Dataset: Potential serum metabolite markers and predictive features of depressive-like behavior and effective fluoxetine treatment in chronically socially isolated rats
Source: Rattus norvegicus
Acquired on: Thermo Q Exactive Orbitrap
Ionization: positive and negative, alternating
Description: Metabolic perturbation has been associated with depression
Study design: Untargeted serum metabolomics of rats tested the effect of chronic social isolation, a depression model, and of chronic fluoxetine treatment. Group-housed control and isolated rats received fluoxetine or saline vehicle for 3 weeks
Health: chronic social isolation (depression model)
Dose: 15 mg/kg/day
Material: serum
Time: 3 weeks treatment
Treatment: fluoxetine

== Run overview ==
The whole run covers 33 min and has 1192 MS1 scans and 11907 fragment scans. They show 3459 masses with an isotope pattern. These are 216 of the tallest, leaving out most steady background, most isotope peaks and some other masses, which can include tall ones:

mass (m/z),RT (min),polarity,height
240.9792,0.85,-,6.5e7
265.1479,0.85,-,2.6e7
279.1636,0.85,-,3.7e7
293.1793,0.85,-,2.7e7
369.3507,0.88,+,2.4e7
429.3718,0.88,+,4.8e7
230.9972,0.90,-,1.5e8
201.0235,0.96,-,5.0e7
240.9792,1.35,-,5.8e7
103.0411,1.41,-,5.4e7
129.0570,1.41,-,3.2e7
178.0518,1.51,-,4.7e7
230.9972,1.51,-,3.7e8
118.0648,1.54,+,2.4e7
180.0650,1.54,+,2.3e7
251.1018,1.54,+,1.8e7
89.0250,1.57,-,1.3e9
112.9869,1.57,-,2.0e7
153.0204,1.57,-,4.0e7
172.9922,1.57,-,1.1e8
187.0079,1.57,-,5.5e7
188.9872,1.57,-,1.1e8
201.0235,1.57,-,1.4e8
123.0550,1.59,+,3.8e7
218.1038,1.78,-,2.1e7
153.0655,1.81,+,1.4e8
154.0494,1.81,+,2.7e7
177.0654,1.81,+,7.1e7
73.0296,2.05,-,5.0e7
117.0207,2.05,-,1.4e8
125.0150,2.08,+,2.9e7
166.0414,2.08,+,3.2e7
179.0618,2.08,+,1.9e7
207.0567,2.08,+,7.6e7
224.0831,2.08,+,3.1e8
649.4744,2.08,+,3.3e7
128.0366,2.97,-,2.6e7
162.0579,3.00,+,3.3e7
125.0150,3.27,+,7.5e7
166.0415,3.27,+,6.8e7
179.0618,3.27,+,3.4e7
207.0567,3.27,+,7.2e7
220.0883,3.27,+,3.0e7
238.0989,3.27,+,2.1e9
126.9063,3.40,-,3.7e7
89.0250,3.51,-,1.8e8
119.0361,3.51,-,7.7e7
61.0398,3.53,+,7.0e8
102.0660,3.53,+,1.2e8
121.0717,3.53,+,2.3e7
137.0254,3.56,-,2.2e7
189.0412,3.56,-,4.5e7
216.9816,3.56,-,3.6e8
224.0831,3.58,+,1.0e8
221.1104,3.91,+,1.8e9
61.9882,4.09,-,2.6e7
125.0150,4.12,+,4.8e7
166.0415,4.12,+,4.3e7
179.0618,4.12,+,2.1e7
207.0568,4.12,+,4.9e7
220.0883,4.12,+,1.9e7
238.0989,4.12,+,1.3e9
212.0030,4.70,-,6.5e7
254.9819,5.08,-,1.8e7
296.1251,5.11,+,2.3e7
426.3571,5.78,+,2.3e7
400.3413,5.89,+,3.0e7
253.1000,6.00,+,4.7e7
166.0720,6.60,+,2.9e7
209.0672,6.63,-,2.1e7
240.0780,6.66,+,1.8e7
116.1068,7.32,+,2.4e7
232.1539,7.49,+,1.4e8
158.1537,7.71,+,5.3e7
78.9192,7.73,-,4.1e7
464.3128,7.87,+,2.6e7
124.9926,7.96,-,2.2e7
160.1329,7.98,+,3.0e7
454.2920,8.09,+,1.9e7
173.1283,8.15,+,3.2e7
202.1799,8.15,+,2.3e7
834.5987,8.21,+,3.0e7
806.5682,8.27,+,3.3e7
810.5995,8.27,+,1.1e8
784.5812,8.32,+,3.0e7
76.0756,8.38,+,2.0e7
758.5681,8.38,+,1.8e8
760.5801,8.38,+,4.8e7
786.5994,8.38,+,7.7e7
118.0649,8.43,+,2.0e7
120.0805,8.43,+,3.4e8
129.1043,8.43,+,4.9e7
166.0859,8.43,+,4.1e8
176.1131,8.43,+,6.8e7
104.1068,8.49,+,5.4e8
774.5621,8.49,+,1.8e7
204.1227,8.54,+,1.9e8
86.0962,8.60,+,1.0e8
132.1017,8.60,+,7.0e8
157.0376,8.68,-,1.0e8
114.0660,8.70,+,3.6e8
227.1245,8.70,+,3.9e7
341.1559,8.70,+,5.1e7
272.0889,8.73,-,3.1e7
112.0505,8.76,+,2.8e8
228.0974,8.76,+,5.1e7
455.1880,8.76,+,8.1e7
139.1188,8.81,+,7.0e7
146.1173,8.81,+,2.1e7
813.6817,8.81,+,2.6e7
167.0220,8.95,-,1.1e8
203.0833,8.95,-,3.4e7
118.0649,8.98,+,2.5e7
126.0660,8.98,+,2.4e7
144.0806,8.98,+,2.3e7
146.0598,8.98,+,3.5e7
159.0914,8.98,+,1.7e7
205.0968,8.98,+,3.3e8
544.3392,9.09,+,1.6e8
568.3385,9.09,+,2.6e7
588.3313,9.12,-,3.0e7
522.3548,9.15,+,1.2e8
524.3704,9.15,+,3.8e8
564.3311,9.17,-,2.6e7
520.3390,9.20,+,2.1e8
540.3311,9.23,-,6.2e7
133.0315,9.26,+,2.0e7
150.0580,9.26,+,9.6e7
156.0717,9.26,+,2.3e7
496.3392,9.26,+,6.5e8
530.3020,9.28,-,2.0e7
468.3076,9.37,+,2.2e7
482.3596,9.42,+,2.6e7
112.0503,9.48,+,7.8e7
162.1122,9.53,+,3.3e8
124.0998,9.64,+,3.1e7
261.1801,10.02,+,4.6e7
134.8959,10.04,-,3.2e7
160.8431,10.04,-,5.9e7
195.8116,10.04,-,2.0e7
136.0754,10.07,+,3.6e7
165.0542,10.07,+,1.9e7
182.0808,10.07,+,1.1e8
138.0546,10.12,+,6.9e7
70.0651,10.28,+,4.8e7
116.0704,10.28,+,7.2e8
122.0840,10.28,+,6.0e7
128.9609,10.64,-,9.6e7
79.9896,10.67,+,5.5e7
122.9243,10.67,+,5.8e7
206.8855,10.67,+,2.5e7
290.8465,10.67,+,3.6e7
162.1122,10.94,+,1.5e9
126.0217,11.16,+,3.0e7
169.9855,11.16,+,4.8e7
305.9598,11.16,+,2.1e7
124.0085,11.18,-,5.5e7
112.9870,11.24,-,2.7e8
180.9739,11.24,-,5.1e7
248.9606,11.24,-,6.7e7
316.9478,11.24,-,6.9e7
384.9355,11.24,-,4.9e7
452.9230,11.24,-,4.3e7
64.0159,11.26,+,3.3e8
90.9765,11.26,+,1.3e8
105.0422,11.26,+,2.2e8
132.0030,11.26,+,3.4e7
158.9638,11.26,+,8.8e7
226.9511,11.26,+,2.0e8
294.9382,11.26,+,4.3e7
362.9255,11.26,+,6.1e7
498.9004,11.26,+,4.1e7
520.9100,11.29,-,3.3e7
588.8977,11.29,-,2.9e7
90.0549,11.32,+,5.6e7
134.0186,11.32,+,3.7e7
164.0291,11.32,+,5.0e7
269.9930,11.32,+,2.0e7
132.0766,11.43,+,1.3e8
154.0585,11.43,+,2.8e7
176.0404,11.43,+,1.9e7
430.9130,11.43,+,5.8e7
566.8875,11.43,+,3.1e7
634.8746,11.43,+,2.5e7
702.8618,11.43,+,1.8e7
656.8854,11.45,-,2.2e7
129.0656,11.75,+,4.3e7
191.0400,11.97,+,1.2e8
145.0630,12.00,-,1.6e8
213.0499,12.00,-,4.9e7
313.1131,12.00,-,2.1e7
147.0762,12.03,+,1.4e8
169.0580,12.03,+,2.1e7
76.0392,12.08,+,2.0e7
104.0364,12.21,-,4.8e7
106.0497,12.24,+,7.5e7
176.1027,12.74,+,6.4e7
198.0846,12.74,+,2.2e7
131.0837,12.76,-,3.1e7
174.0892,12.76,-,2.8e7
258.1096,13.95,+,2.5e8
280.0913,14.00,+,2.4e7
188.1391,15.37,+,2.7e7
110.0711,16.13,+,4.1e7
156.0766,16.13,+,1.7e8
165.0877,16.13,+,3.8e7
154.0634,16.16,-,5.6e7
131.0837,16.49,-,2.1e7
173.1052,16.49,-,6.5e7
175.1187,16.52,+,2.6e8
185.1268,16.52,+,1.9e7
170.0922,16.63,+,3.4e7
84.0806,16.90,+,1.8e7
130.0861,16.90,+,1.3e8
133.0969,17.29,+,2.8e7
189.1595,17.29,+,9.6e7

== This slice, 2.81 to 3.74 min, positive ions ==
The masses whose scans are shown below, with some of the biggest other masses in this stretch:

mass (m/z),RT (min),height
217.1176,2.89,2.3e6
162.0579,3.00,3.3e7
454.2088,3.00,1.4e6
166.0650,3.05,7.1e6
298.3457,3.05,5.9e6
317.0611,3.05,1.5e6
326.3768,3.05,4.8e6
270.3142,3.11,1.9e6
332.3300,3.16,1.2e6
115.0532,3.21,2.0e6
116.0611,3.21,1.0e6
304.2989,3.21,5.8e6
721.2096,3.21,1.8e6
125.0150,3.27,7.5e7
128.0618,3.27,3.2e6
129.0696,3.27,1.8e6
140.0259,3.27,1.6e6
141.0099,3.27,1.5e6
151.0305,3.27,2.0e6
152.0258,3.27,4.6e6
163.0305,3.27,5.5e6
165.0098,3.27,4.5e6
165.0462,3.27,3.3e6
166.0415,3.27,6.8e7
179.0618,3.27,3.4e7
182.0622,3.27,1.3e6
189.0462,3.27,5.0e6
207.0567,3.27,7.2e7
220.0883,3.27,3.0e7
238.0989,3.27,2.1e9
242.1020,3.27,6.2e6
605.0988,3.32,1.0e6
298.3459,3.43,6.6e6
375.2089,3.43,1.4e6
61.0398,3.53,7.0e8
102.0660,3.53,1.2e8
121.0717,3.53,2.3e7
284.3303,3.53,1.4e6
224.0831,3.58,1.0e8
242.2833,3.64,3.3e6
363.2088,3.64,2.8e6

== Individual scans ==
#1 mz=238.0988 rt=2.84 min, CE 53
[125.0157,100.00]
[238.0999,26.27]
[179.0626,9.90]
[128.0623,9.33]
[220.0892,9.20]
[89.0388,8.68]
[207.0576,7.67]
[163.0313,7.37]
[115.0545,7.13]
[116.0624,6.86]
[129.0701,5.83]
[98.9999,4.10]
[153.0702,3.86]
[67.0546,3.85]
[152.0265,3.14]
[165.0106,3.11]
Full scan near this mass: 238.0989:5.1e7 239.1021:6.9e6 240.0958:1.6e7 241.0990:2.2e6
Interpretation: Level 2: Ketamine | C13H16ClNO | [M+H]+ | CNC1(c2ccccc2Cl)CCCCC1=O. Class: Benzene and substituted derivatives.
Fragment ions: m/z 238.0999 C13H17ClNO+ precursor; m/z 165.0106 C9H6ClO+ loss of C4H11N; m/z 163.0313 C10H8Cl+ loss of C3H9NO; m/z 152.0265 C8H7ClN+ loss of C5H10O; m/z 129.0701 C10H9+ loss of C3H8ClNO; m/z 125.0157 C7H6Cl+ chlorobenzyl; m/z 115.0545 C9H7+ loss of C4H10ClNO; m/z 98.9999 C5H4Cl+ loss of C8H13NO; m/z 89.0388 C7H5+ loss of C6H12ClNO; m/z 67.0546 C5H7+ loss of C8H10ClNO

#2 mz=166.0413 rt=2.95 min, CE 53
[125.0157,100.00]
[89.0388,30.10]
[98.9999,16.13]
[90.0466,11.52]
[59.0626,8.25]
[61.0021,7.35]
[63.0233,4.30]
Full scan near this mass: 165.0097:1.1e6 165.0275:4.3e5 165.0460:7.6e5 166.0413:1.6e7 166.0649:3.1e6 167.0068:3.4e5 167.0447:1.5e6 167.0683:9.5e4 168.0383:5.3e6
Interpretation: Composition C9H9ClN+; not identified further. Estimated probability 0.99. Likely class: Benzene and substituted derivatives.
Fragment ions: m/z 125.0157 C7H6Cl+ loss of C2H3N; m/z 98.9999 C5H4Cl+ loss of C4H5N; m/z 90.0466 C7H6+•; m/z 89.0388 C7H5+ loss of C2H4ClN; m/z 63.0233 C5H3+ loss of C4H6ClN

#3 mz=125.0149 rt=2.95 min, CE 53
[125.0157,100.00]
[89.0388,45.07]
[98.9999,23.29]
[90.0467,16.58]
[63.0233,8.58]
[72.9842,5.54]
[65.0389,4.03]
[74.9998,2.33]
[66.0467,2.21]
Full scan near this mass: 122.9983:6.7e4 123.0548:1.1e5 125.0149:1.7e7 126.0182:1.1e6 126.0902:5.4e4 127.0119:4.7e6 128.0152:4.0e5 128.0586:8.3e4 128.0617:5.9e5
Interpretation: Appears at about the same time as scan 1, whose fragments include this mass, so it may be a piece formed before the scan. Without that clue: Composition C7H6Cl+; not identified further. Estimated probability 0.99.
Fragment ions: m/z 125.0157 C7H6Cl+ precursor; m/z 98.9999 C5H4Cl+ loss of C2H2; m/z 90.0467 C7H6+•; m/z 89.0388 C7H5+ loss of HCl; m/z 74.9998 C3H4Cl+ loss of C4H2; m/z 72.9842 C3H2Cl+ loss of C4H4; m/z 65.0389 C5H5+ loss of C2HCl; m/z 63.0233 C5H3+ loss of C2H3Cl

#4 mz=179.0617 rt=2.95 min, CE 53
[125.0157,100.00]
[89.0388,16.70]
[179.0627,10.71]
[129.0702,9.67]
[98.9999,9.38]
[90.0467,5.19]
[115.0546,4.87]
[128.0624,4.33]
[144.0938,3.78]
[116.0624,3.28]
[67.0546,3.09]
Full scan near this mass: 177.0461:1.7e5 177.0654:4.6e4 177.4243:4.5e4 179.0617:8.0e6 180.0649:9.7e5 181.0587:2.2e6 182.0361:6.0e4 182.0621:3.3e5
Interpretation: Composition C11H12Cl+; not identified further. Estimated probability 0.99. Likely class: Benzene and substituted derivatives.
Fragment ions: m/z 179.0627 C11H12Cl+ precursor; m/z 129.0702 C10H9+ loss of CH3Cl; m/z 125.0157 C7H6Cl+ loss of C4H6; m/z 115.0546 C9H7+ loss of C2H5Cl; m/z 98.9999 C5H4Cl+ loss of C6H8; m/z 89.0388 C7H5+ loss of C4H7Cl

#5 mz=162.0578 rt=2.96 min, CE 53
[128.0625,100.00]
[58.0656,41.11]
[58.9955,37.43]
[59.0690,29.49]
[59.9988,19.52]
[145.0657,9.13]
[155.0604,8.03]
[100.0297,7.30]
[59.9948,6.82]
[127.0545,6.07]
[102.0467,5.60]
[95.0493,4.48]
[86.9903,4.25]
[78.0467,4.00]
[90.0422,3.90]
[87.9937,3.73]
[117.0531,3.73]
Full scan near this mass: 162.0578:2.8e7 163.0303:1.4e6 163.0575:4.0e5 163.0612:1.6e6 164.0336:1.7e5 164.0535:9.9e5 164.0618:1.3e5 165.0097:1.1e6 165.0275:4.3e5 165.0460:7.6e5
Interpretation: Likely formula C6H11NO2S ([M+H]+, ion C6H12NO2S+). Some main peaks are unassigned, so the spectrum may be mixed.

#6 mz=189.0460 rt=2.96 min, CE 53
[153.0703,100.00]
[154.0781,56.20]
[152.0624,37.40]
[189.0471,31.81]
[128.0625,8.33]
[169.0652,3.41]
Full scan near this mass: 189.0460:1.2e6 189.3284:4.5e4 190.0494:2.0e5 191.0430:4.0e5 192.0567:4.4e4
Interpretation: Composition C12H10Cl+; not identified further. Estimated probability 0.99.
Fragment ions: m/z 189.0471 C12H10Cl+ precursor; m/z 154.0781 C12H10+•; m/z 153.0703 C12H9+ loss of HCl
Structure candidates, most likely first: 1-(8-chloronaphthalen-1-yl)ethanol, CC(O)c1cccc2cccc(Cl)c12 as [M+H-H2O]+: 0.14; Clc1ccc(-c2ccccc2)cc1 as [M+H]+: 0.05; none of these: 0.81

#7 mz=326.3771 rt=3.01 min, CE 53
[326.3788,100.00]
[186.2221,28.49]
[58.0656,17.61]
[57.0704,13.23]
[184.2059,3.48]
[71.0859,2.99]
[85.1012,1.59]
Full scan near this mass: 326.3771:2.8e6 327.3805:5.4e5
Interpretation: Composition C22H48N+; not identified further. Estimated probability 1.00. Likely class: Organonitrogen compounds.
Fragment ions: m/z 326.3788 C22H48N+ precursor; m/z 186.2221 C12H28N+ loss of C10H20; m/z 184.2059 C12H26N+ loss of C10H22; m/z 85.1012 C6H13+; m/z 71.0859 C5H11+; m/z 58.0656 C3H8N+; m/z 57.0704 C4H9+

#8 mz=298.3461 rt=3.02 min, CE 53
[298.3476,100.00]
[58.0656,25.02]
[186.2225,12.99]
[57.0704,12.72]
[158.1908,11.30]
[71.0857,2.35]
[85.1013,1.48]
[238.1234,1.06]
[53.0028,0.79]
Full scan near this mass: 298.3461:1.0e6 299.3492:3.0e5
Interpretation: [M]+ of C20H44N; a weak lead is Octyl-decyl-dimethylammonium, CCCCCCCCCC[N+](C)(C)CCCCCCCC or something close to it. Estimated probability 0.50. Likely class: Organonitrogen compounds.
Fragment ions: m/z 298.3476 C20H44N+ precursor; m/z 186.2225 C12H28N+ loss of C8H16; m/z 158.1908 C10H24N+ loss of C10H20; m/z 85.1013 C6H13+; m/z 71.0857 C5H11+; m/z 58.0656 C3H8N+; m/z 57.0704 C4H9+

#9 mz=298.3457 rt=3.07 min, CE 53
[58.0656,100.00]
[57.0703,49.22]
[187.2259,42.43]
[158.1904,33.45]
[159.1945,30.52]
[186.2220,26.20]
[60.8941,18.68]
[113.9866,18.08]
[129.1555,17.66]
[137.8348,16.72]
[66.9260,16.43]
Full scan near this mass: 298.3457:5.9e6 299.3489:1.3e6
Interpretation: Likely formula C20H44N ([M]+, ion C20H44N+). Estimated probability 0.90. Likely class: Organonitrogen compounds.
Fragment ions: m/z 186.2220 C12H28N+ loss of C8H16; m/z 158.1904 C10H24N+ loss of C10H20; m/z 58.0656 C3H8N+; m/z 57.0703 C4H9+
Structure candidates for C20H44N [M]+, most likely first: Octyl-decyl-dimethylammonium, CCCCCCCCCC[N+](C)(C)CCCCCCCC: 0.27; none of these: 0.73

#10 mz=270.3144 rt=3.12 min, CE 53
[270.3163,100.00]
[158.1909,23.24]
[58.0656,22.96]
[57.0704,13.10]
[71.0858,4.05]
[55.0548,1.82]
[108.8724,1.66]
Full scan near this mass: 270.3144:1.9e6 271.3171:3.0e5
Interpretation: Likely formula C18H40N ([M]+, ion C18H40N+). Estimated probability 0.88. Likely class: Organonitrogen compounds.
Fragment ions: m/z 270.3163 C18H40N+ precursor; m/z 158.1909 C10H24N+ loss of C8H16; m/z 71.0858 C5H11+ loss of C13H29N; m/z 58.0656 C3H8N+; m/z 57.0704 C4H9+; m/z 55.0548 C4H7+
Structure candidates for C18H40N [M]+, most likely first: Dimethyldioctylammonium, CCCCCCCC[N+](C)(C)CCCCCCCC: 0.29; none of these: 0.71

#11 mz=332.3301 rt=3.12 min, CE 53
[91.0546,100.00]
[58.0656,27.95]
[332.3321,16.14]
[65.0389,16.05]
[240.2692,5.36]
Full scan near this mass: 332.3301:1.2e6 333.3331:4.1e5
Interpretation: Composition C23H42N+; not identified further. Estimated probability 1.00. Likely class: Benzene and substituted derivatives.
Fragment ions: m/z 332.3321 C23H42N+ precursor; m/z 240.2692 C16H34N+ loss of C7H8; m/z 91.0546 C7H7+; m/z 65.0389 C5H5+; m/z 58.0656 C3H8N+

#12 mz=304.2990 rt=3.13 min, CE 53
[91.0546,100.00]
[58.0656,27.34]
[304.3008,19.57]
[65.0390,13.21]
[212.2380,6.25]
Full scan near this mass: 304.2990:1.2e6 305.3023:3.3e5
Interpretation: Composition C21H38N+; not identified further. Estimated probability 1.00. Likely class: Benzene and substituted derivatives.
Fragment ions: m/z 304.3008 C21H38N+ precursor; m/z 212.2380 C14H30N+ loss of C7H8; m/z 91.0546 C7H7+; m/z 65.0390 C5H5+; m/z 58.0656 C3H8N+

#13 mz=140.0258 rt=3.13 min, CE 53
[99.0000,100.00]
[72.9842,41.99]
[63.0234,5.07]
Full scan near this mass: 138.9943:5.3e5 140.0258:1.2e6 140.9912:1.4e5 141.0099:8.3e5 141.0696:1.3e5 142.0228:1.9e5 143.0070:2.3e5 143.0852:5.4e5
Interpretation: Ion formula probably C7H7ClN+. Estimated probability 0.64.
Fragment ions: m/z 99.0000 C5H4Cl+ loss of C2H3N; m/z 72.9842 C3H2Cl+ loss of C4H5N; m/z 63.0234 C5H3+ loss of C2H4ClN

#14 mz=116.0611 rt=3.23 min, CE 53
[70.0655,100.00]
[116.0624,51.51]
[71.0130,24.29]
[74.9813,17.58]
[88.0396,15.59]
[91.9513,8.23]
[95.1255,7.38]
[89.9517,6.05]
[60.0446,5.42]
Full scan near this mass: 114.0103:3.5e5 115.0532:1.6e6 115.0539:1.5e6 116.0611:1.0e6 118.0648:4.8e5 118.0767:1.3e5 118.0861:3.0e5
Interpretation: No confident formula. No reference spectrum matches.

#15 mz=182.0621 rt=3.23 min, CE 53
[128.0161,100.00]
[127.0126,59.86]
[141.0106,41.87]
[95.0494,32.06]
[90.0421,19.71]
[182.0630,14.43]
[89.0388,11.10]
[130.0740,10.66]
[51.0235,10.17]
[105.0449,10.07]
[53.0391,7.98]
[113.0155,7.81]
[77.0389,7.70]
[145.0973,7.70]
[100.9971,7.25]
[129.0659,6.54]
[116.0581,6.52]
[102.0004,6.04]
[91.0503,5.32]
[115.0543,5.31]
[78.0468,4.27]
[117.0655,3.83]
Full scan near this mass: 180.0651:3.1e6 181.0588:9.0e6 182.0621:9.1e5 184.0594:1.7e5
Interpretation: No confident formula. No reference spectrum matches.

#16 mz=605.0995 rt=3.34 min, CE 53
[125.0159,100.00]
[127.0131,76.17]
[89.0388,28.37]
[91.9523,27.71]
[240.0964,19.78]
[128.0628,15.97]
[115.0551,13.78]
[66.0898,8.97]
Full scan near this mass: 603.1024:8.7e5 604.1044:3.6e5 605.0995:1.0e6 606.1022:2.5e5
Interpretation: No confident formula. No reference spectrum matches.

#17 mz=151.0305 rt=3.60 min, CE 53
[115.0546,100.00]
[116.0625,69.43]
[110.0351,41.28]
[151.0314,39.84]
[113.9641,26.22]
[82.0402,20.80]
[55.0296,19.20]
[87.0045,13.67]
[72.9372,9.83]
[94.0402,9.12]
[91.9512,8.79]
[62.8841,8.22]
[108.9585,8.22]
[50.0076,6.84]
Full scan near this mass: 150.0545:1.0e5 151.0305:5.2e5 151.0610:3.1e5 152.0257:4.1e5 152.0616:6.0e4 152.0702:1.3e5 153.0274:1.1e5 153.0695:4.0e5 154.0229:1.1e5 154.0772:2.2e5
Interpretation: Composition C9H8Cl+; not identified further. A better scan would help confirm this. Estimated probability 0.97.
Fragment ions: m/z 151.0314 C9H8Cl+ precursor; m/z 116.0625 C9H8+•; m/z 115.0546 C9H7+ loss of HCl

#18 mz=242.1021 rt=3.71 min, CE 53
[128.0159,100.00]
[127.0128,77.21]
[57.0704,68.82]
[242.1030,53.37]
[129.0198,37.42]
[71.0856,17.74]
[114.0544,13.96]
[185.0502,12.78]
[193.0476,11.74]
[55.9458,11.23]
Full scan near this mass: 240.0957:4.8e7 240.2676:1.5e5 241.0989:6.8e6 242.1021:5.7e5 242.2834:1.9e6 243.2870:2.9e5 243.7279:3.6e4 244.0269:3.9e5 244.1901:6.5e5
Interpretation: No confident formula. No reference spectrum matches. The spectrum may be mixed.

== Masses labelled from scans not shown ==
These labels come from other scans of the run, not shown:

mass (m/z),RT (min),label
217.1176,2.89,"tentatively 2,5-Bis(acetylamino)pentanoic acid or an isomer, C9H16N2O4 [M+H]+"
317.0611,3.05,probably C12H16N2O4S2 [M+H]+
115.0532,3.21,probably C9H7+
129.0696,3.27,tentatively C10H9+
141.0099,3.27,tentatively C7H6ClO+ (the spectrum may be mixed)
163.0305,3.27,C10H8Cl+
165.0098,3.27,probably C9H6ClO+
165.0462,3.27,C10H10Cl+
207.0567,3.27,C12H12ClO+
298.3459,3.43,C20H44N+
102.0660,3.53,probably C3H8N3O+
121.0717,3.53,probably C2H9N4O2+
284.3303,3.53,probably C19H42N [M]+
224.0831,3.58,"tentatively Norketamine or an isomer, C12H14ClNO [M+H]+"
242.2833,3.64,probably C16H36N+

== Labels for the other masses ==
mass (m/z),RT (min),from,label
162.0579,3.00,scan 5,probably C6H11NO2S [M+H]+ (the spectrum may be mixed)
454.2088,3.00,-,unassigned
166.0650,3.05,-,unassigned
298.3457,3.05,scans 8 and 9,"tentatively Octyl-decyl-dimethylammonium or an isomer, C20H44N [M]+, usually a lab contaminant"
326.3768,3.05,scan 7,C22H48N+
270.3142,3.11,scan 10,probably C18H40N [M]+
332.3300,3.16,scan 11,C23H42N+
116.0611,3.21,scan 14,unassigned
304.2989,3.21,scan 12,C21H38N+
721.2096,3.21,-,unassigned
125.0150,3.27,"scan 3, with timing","C7H6Cl+, probably an in-source fragment of the molecule that gives 238.0989 (putatively Ketamine)"
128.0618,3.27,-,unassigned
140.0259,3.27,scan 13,tentatively C7H7ClN+
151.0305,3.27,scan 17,probably C9H8Cl+
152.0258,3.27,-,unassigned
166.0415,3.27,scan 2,C9H9ClN+
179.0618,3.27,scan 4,C11H12Cl+
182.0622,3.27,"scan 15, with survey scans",probably an isotope peak of 179.0618
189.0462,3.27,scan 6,C12H10Cl+
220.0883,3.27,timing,probably [M+H-H2O]+ of the molecule that gives 238.0989 (putatively Ketamine)
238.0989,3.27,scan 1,"putatively Ketamine, C13H16ClNO [M+H]+"
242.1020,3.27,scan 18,unassigned
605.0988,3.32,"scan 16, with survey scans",probably an isotope peak of 603.1016
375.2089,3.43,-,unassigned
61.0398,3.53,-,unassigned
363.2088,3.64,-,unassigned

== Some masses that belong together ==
- At 3.27 min, 3 masses probably come from one molecule, putatively Ketamine (C13H16ClNO): 238.0989 [M+H]+, 220.0883 [M+H-H2O]+ and 125.0150 fragment.